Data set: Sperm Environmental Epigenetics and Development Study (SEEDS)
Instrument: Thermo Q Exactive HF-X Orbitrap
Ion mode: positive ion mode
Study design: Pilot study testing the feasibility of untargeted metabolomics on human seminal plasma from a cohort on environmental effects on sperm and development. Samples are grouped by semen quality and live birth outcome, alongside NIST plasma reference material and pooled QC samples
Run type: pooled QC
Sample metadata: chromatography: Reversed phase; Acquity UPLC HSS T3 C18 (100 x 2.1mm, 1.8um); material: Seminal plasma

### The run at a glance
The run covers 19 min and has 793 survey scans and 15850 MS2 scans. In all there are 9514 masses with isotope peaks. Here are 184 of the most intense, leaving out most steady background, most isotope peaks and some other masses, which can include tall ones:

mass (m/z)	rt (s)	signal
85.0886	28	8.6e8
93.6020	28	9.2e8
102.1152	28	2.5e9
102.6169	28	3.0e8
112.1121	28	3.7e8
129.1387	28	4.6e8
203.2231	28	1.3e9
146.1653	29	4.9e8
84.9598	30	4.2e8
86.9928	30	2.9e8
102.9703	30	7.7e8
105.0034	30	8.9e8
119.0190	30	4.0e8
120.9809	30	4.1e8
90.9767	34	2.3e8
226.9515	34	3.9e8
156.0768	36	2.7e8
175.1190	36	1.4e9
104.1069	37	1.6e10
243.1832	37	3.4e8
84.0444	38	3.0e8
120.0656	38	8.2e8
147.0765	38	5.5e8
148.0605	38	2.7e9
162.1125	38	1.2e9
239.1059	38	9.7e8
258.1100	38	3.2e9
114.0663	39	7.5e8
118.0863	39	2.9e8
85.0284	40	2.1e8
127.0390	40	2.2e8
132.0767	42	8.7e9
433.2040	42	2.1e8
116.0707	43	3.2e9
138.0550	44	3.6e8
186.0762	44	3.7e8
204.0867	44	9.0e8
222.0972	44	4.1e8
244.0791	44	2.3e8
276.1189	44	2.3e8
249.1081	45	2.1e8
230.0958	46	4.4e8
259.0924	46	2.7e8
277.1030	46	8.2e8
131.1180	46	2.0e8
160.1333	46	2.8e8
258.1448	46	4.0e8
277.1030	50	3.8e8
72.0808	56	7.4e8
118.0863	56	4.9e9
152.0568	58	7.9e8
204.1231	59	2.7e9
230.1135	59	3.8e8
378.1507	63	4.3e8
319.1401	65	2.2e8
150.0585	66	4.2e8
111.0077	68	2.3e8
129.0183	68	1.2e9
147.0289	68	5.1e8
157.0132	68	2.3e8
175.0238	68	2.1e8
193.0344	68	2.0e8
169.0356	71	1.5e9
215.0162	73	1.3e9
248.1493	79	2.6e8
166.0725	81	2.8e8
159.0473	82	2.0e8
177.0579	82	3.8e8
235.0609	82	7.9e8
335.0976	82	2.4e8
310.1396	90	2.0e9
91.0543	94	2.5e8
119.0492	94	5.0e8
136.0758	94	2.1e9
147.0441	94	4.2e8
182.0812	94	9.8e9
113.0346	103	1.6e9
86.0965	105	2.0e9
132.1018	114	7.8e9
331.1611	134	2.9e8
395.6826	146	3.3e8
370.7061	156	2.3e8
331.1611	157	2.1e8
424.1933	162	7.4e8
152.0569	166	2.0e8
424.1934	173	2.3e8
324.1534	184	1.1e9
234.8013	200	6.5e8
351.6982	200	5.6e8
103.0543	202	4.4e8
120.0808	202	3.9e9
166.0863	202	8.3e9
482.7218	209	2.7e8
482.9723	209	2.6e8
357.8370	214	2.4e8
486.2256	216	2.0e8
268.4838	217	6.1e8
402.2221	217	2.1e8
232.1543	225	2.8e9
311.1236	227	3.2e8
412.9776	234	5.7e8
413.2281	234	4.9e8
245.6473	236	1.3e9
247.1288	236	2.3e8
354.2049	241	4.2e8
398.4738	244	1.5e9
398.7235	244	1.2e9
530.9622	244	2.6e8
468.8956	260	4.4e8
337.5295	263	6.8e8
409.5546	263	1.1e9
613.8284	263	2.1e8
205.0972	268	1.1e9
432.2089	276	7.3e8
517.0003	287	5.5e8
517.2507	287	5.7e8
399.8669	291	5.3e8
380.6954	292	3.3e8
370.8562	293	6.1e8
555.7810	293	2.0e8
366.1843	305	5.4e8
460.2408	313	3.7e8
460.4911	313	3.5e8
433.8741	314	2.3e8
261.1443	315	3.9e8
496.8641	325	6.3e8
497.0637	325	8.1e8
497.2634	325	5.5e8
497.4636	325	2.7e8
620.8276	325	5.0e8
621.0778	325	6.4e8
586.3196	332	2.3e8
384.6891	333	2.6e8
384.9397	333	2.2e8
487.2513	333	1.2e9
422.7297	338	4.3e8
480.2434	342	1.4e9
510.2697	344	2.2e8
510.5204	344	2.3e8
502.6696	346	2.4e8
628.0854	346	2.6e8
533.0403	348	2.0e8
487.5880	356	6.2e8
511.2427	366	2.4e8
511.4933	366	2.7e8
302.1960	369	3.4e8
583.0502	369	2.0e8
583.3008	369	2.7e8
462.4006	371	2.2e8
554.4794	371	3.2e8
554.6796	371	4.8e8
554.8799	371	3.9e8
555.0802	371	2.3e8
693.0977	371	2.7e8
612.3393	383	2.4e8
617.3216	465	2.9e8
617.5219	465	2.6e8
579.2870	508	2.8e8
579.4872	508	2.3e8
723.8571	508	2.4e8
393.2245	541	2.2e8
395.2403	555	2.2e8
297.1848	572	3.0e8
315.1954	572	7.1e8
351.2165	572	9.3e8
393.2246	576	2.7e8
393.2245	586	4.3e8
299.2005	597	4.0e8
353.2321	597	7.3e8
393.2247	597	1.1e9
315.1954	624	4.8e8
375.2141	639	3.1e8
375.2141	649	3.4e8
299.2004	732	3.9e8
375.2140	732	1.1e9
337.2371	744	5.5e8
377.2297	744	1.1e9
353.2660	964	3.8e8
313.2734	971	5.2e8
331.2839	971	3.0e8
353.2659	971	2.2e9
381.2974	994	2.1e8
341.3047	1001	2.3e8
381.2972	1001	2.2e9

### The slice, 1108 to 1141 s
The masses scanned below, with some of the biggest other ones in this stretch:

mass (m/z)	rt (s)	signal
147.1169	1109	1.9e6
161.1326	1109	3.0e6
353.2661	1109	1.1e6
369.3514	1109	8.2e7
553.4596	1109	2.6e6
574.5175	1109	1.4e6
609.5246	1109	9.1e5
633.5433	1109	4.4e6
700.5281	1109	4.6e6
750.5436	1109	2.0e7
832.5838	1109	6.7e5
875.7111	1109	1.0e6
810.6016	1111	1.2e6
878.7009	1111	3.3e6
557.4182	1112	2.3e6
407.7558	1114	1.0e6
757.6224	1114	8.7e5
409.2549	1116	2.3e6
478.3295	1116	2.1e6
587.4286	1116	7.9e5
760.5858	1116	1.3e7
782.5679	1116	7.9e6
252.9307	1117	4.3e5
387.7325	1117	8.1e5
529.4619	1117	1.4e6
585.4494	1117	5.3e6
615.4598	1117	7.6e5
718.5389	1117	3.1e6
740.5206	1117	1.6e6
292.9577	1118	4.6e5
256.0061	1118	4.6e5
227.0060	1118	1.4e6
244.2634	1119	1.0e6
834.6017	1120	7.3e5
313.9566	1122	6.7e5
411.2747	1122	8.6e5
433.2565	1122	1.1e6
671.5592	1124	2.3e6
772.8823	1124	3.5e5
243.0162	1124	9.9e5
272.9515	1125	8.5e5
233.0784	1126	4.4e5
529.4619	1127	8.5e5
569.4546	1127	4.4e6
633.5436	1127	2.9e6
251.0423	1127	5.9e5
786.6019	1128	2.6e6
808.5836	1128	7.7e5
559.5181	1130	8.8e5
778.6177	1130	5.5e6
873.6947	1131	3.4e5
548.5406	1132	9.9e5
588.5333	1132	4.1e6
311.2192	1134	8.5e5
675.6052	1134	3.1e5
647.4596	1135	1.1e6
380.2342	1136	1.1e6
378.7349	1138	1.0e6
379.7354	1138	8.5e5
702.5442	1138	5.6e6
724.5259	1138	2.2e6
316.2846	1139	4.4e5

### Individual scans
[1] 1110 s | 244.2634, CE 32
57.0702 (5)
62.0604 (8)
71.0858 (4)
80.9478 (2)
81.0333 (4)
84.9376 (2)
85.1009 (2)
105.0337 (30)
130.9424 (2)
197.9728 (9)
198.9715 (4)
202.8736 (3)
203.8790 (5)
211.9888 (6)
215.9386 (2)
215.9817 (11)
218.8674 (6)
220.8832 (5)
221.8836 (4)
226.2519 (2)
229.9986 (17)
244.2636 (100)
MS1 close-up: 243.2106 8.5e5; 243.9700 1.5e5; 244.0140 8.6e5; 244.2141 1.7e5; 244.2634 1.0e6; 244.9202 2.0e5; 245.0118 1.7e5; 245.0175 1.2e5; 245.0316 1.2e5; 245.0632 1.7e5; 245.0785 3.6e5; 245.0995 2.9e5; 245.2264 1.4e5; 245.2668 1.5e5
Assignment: Likely formula C15H33NO ([M+H]+, ion C15H34NO+). The spectrum may be mixed.

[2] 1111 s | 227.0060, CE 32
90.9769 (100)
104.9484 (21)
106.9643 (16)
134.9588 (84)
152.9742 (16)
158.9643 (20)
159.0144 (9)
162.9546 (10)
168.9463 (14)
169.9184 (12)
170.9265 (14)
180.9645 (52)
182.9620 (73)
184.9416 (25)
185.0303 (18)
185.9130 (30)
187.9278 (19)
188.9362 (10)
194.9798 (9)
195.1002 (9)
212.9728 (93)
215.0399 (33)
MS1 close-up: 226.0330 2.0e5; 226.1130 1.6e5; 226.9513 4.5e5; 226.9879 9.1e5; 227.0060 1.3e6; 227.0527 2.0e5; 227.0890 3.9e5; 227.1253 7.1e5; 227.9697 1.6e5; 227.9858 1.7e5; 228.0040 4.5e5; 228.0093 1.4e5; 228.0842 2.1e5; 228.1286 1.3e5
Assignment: Reads as inorganic or metal-containing ion. Confidence 0.80. The spectrum may be mixed.

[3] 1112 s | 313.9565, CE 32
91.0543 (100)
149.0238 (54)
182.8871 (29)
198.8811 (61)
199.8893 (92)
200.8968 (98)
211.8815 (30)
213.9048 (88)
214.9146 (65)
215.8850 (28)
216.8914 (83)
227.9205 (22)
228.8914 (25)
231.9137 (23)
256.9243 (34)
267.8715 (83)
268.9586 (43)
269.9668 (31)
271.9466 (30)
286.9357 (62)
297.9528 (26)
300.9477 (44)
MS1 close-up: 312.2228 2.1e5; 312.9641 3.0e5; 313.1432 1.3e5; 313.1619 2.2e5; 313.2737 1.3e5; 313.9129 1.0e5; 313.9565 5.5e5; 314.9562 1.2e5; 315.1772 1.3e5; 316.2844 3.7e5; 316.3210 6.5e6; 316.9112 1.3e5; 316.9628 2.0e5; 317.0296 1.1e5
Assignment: Reads as inorganic or metal-containing ion. Confidence 0.80.

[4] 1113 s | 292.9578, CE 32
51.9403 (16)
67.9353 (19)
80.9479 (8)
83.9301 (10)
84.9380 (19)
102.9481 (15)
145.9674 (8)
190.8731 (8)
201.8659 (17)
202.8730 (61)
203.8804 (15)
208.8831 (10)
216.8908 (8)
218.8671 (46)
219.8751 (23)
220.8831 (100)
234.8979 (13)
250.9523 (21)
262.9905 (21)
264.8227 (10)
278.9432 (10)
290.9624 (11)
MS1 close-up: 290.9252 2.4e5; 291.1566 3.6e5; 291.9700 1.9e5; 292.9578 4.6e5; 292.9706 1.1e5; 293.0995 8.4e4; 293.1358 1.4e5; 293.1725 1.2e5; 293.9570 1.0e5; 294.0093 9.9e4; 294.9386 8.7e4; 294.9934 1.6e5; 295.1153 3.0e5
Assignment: Reads as inorganic or metal-containing ion. Confidence 0.80.

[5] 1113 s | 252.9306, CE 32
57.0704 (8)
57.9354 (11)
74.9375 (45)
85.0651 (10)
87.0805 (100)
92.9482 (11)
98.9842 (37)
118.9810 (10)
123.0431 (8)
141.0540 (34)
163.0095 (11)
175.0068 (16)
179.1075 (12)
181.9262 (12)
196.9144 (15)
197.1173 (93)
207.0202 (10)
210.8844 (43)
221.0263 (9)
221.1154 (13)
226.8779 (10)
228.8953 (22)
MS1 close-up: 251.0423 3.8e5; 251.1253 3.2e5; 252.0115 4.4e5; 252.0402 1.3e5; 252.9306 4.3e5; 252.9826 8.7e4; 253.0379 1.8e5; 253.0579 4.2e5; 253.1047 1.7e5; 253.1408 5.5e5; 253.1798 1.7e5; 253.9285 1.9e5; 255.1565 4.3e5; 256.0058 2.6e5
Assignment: Precursor loses C3H6 to 210.8844. Formula: undetermined. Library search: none. The spectrum may be mixed.

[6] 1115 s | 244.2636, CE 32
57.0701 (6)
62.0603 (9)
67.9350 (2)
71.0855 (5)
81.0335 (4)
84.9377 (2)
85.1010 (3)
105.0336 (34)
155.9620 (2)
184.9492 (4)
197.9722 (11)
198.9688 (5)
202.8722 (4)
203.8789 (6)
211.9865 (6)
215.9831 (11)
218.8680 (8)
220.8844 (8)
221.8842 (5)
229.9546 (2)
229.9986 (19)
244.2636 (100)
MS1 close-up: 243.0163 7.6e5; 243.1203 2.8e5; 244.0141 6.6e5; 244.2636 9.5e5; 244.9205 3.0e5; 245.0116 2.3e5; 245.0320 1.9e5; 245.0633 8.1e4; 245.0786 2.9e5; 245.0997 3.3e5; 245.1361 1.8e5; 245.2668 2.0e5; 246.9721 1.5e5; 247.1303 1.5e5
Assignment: Likely formula C15H33NO ([M+H]+, ion C15H34NO+). The spectrum may be mixed.

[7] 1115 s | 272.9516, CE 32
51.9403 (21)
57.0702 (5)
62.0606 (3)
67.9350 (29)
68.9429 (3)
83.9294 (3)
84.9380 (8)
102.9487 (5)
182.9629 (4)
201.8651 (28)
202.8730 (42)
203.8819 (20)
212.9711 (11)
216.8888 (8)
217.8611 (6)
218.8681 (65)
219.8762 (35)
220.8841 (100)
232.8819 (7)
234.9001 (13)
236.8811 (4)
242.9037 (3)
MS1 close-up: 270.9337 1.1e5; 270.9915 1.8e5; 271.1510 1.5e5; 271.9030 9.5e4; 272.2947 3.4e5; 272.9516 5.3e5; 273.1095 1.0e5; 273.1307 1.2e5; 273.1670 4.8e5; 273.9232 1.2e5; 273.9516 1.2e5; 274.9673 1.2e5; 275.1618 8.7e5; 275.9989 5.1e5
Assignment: Reads as inorganic or metal-containing ion. Confidence 0.80. The spectrum may be mixed.

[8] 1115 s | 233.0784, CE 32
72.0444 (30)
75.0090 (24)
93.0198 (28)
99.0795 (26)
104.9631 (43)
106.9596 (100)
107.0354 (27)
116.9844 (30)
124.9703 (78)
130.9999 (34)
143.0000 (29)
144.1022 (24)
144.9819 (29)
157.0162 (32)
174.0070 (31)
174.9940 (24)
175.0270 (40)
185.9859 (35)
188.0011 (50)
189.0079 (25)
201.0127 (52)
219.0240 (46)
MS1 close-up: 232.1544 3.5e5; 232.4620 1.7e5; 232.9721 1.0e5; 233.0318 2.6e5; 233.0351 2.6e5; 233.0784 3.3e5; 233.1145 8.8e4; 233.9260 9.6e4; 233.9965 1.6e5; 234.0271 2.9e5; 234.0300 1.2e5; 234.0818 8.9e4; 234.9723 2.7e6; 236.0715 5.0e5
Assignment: Low-mass fragments fit 144.1022 C7H14NO2+, 107.0354 C4H3N4+, 72.0444 C3H6NO+. Formula: undetermined. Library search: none. The spectrum may be mixed.

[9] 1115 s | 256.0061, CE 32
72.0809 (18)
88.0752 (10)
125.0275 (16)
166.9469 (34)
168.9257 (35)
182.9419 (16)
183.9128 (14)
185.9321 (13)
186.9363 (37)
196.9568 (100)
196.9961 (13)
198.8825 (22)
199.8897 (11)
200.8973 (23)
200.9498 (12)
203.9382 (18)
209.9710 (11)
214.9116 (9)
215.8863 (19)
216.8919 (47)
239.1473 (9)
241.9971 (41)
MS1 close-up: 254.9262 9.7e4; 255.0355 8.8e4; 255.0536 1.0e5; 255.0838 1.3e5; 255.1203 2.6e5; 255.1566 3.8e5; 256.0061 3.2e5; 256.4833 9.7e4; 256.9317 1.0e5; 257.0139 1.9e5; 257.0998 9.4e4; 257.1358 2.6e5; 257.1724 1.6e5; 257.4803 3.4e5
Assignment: Reads as inorganic or metal-containing ion. Confidence 0.80.

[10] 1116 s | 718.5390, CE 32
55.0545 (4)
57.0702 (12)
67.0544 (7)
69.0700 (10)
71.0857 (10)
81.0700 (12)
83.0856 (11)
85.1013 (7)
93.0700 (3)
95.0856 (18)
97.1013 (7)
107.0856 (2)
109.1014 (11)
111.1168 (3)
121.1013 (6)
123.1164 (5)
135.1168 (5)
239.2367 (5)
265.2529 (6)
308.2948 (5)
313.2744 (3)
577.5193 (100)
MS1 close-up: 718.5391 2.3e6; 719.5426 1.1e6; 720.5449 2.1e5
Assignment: [M+H]+ of PE 34:1, C39H76NO8P (rule-based lipid annotation). Only the total of carbons and double bonds is known.
Annotated peaks:
- 55.0545 C4H7+
- 57.0702 C4H9+
- 67.0544 C5H7+
- 69.0700 C5H9+
- 71.0857 C5H11+
- 81.0700 C6H9+
- 83.0856 C6H11+
- 85.1013 C6H13+
- 95.0856 C7H11+
- 97.1013 C7H13+
- 109.1014 C8H13+
- 121.1013 C9H13+
- 123.1164 C9H15+
- 135.1168 C10H15+
- 239.2367 C16H31O+
- 265.2529 C18H33O+
- 308.2948 C20H38NO+
- 577.5193 C37H69O4+

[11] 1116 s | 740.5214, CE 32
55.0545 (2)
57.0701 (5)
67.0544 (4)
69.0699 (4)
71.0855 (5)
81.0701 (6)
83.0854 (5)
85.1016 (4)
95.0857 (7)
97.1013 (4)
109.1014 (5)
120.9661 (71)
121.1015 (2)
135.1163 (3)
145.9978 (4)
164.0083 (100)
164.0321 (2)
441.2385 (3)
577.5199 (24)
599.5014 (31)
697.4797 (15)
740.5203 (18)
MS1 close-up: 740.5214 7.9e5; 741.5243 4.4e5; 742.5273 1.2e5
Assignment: Appears at about the same time as scan 10, and the two masses fit one molecule, C39H76NO8P, as [M+H]+ there and [M+Na]+ here. So this ion is probably C39H76NNaO8P+.
Annotated peaks:
- 57.0701 C4H9+
- 69.0699 C5H9+
- 71.0855 C5H11+
- 81.0701 C6H9+
- 83.0854 C6H11+
- 95.0857 C7H11+
- 97.1013 C7H13+
- 109.1014 C8H13+
- 164.0083 C2H8NNaO4P+
- 577.5199 C37H69O4+
- 599.5014 C37H68NaO4+
- 697.4797 C37H71NaO8P+ loss of C2H5N
- 740.5203 precursor

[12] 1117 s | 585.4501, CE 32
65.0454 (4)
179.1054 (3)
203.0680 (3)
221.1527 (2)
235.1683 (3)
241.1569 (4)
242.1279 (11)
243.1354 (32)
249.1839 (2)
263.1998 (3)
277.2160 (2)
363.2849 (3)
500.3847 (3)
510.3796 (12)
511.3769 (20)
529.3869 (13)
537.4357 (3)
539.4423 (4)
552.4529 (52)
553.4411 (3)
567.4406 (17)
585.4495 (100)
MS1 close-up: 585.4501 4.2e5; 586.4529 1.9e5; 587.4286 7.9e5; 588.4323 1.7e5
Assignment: Precursor loses H2O to 567.4406, C4H8 to 529.3869. Formula: undetermined. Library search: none.

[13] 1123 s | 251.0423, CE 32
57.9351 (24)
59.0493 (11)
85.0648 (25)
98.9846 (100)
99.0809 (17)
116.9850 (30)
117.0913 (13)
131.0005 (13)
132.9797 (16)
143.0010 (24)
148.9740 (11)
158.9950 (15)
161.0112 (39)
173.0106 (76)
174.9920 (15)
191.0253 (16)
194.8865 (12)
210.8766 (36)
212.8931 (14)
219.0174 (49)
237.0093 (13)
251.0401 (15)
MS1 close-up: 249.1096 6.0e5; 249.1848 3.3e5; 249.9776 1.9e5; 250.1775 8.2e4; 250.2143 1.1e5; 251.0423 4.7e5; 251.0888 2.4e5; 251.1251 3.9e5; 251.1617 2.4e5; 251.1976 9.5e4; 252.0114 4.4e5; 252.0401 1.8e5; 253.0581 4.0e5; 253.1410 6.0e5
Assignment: Precursor loses CH4O to 219.0174. Low-mass fragments fit 99.0809 C6H11O+, 85.0648 C5H9O+, 59.0493 C3H7O+. Formula: undetermined. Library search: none. The spectrum may be mixed.

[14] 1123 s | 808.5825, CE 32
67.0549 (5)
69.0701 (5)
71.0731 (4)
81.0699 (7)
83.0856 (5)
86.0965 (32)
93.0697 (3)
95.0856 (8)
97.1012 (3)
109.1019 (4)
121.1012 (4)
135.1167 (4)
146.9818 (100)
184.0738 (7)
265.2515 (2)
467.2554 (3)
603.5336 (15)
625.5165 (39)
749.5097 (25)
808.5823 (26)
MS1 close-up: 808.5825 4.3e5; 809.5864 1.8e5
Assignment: Likely formula C44H84NO8P ([M+Na]+, ion C44H84NNaO8P+). Confidence 0.72.
Annotated peaks:
- 67.0549 C5H7+
- 69.0701 C5H9+
- 81.0699 C6H9+
- 83.0856 C6H11+
- 86.0965 C5H12N+
- 95.0856 C7H11+
- 109.1019 C8H13+
- 146.9818 C2H5NaO4P+
- 749.5097 C41H75NaO8P+ loss of C3H9N
- 808.5823 precursor

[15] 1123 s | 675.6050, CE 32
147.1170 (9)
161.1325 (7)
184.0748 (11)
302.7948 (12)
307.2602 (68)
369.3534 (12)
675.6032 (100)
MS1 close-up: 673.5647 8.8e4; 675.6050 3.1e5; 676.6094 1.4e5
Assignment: Low-mass fragments fit 161.1325 C12H17+, 147.1170 C11H15+. Formula: undetermined. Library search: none.

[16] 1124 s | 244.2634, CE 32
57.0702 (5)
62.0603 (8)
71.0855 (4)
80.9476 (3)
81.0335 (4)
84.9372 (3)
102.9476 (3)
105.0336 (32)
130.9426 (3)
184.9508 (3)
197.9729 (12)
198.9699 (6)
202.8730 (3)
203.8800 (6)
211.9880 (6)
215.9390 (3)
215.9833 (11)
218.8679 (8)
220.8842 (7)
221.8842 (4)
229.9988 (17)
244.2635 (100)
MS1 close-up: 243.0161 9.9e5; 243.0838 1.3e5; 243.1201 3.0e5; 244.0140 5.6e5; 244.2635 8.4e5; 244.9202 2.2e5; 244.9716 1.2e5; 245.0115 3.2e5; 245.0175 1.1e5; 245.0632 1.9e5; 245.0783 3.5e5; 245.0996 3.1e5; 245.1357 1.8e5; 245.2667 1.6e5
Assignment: Likely formula C15H33NO ([M+H]+, ion C15H34NO+). The spectrum may be mixed.

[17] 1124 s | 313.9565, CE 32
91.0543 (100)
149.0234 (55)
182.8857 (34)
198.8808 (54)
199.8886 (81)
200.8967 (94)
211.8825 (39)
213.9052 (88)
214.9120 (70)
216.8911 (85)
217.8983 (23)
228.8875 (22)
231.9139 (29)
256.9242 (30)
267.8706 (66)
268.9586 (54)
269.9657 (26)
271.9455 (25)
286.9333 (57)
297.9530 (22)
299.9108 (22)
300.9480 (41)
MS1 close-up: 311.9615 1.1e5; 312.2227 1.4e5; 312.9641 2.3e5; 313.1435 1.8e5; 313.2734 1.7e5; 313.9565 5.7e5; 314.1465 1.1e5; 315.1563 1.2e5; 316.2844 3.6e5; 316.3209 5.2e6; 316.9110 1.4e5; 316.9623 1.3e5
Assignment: Reads as inorganic or metal-containing ion. Confidence 0.80.

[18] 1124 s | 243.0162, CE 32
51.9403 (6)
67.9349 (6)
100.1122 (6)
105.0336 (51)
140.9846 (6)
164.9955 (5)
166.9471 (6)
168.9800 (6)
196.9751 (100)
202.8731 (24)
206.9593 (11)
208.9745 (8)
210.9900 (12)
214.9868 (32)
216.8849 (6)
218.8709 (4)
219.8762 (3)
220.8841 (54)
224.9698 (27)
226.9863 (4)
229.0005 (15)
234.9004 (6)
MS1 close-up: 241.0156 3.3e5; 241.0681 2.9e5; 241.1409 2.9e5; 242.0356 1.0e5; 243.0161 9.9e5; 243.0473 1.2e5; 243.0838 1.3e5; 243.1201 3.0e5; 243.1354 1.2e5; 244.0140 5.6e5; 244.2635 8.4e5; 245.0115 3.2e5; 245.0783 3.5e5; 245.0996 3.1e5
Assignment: Reads as inorganic or metal-containing ion. Confidence 0.80.

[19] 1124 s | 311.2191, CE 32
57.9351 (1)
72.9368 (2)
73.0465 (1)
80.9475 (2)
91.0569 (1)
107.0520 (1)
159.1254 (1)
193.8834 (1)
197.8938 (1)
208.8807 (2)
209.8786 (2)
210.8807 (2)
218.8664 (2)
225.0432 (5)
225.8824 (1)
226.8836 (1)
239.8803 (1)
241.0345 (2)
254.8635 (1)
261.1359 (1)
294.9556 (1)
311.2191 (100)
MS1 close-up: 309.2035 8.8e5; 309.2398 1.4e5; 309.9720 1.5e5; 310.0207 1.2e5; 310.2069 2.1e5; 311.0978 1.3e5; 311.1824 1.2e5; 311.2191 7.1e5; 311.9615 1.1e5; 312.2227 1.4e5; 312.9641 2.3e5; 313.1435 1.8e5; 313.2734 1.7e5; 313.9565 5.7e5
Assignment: Reads as magnesium adduct ion (MgC18H32ONa+). This scan alone may not settle the call. Confidence 0.95.

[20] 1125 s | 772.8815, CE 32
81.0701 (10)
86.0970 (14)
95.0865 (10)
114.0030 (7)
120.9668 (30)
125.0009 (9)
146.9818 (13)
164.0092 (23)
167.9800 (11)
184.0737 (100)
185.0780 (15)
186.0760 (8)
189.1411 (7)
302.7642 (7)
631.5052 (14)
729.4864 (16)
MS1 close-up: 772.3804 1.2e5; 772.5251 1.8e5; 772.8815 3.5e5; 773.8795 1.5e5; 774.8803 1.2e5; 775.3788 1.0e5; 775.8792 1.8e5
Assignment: Low-mass fragments fit 86.0970 C5H12N+, 81.0701 C6H9+. Formula: undetermined. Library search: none.

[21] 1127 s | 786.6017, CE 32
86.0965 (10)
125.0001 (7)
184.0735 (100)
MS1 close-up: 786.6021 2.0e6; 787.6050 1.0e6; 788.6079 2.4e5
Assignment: Comes out with scan 14, and the two masses fit one molecule, C44H84NO8P, as [M+Na]+ there and [M+H]+ here. Lipid: PC 36:2 (C44H84NO8P, [M+H]+).
Annotated peaks:
- 86.0965 C5H12N+
- 125.0001 C2H6O4P+
- 184.0735 C5H15NO4P+

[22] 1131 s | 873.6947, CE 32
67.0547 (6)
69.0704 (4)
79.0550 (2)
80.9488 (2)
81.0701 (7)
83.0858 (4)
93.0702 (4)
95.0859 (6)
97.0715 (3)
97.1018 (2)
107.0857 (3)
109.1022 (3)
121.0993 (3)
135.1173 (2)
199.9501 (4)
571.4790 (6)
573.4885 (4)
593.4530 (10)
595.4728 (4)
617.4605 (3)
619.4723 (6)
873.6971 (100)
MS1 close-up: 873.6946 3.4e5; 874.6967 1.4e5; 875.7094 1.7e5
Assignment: Tentative composition C55H94NaO6+.
Annotated peaks:
- 67.0547 C5H7+
- 69.0704 C5H9+
- 79.0550 C6H7+
- 81.0701 C6H9+
- 83.0858 C6H11+
- 93.0702 C7H9+
- 95.0859 C7H11+
- 97.1018 C7H13+
- 107.0857 C8H11+
- 109.1022 C8H13+
- 135.1173 C10H15+
- 573.4885 C37H65O4+
- 593.4530 C37H62NaO4+
- 595.4728 C39H63O4+
- 873.6971 precursor

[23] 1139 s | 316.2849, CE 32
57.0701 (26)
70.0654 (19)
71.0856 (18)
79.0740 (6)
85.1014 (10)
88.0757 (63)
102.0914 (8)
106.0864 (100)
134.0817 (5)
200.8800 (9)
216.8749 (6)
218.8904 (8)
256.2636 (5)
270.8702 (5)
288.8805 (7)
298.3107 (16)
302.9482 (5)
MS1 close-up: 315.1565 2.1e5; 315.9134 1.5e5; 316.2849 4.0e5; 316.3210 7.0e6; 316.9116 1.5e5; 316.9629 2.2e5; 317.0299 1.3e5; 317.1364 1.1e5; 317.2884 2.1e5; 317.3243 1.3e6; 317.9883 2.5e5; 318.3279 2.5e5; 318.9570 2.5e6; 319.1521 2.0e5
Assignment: Low-mass fragments fit 106.0864 C4H12NO2+, 102.0914 C5H12NO+, 88.0757 C4H10NO+, 85.1014 C6H13+, 71.0856 C5H11+, 70.0654 C4H8N+, 57.0701 C4H9+. Commonly read as 70.0654 (proline immonium), though other structures fit. Formula: undetermined. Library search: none. The spectrum may be mixed.

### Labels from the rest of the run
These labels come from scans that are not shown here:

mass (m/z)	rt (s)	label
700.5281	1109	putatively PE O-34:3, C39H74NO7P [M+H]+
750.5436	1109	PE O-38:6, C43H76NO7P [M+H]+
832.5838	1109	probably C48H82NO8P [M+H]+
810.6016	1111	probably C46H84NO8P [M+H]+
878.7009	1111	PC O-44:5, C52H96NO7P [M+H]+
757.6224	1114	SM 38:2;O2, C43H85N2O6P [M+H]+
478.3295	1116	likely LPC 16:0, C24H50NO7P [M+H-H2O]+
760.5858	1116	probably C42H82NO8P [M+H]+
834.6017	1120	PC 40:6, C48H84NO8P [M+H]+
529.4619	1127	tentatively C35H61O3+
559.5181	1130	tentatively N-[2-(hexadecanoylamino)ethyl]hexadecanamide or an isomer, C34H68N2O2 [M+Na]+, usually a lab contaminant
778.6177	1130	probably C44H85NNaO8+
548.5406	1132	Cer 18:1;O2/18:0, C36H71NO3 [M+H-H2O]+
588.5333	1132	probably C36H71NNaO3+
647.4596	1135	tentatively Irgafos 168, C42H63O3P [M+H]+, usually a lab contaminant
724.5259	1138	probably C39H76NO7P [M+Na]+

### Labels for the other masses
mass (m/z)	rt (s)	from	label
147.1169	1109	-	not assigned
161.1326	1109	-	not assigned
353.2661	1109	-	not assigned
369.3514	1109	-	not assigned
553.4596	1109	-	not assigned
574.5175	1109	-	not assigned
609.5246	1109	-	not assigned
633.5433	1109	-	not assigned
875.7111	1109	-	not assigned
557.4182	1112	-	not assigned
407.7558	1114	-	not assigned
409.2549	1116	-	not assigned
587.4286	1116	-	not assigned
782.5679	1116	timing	probably [M+Na]+ of the molecule that gives 760.5858 (C42H82NO8P)
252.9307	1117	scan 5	not assigned
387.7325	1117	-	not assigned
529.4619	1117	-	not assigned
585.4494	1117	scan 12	not assigned
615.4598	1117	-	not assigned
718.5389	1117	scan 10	PE 34:1, C39H76NO8P [M+H]+
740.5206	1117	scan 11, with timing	probably [M+Na]+ of the molecule that gives 718.5389 (PE 34:1)
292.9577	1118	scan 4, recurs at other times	probably an inorganic or metal-containing ion (perhaps background, or a peak's tail)
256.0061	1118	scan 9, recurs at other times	probably an inorganic or metal-containing ion (perhaps background, or a peak's tail)
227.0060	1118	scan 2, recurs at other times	probably an inorganic or metal-containing ion (perhaps background, or a peak's tail)
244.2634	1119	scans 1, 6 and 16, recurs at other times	probably C15H33NO [M+H]+ (the spectrum may be mixed) (perhaps background, or a peak's tail)
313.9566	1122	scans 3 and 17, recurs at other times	probably an inorganic or metal-containing ion (perhaps background, or a peak's tail)
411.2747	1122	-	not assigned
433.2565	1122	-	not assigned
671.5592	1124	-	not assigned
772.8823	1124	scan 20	not assigned
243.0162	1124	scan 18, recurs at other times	probably an inorganic or metal-containing ion (perhaps background, or a peak's tail)
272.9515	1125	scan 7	probably an inorganic or metal-containing ion
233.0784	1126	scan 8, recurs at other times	not assigned (perhaps background, or a peak's tail)
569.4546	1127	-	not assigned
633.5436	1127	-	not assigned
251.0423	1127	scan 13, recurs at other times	not assigned (perhaps background, or a peak's tail)
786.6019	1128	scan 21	PC 36:2, C44H84NO8P [M+H]+
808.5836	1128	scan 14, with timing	probably [M+Na]+ of the molecule that gives 786.6019 (PC 36:2)
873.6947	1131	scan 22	tentatively C55H94NaO6+
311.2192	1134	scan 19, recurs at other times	probably a magnesium adduct ion (perhaps background, or a peak's tail)
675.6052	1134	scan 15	not assigned
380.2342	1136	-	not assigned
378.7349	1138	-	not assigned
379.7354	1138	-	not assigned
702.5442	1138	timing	probably [M+H]+ of the molecule that gives 724.5259 (C39H76NO7P)
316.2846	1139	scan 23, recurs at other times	not assigned (perhaps background, or a peak's tail)

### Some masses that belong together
- At 1116 s, 2 masses probably come from one molecule, C42H82NO8P: 760.5858 [M+H]+ and 782.5679 [M+Na]+.
- At 1117 s, 2 masses probably come from one molecule, PE 34:1 (C39H76NO8P): 718.5389 [M+H]+ and 740.5206 [M+Na]+.
- At 1128 s, 2 masses probably come from one molecule, PC 36:2 (C44H84NO8P): 786.6019 [M+H]+ and 808.5836 [M+Na]+.
- At 1138 s, 2 masses probably come from one molecule, C39H76NO7P: 724.5259 [M+Na]+ and 702.5442 [M+H]+.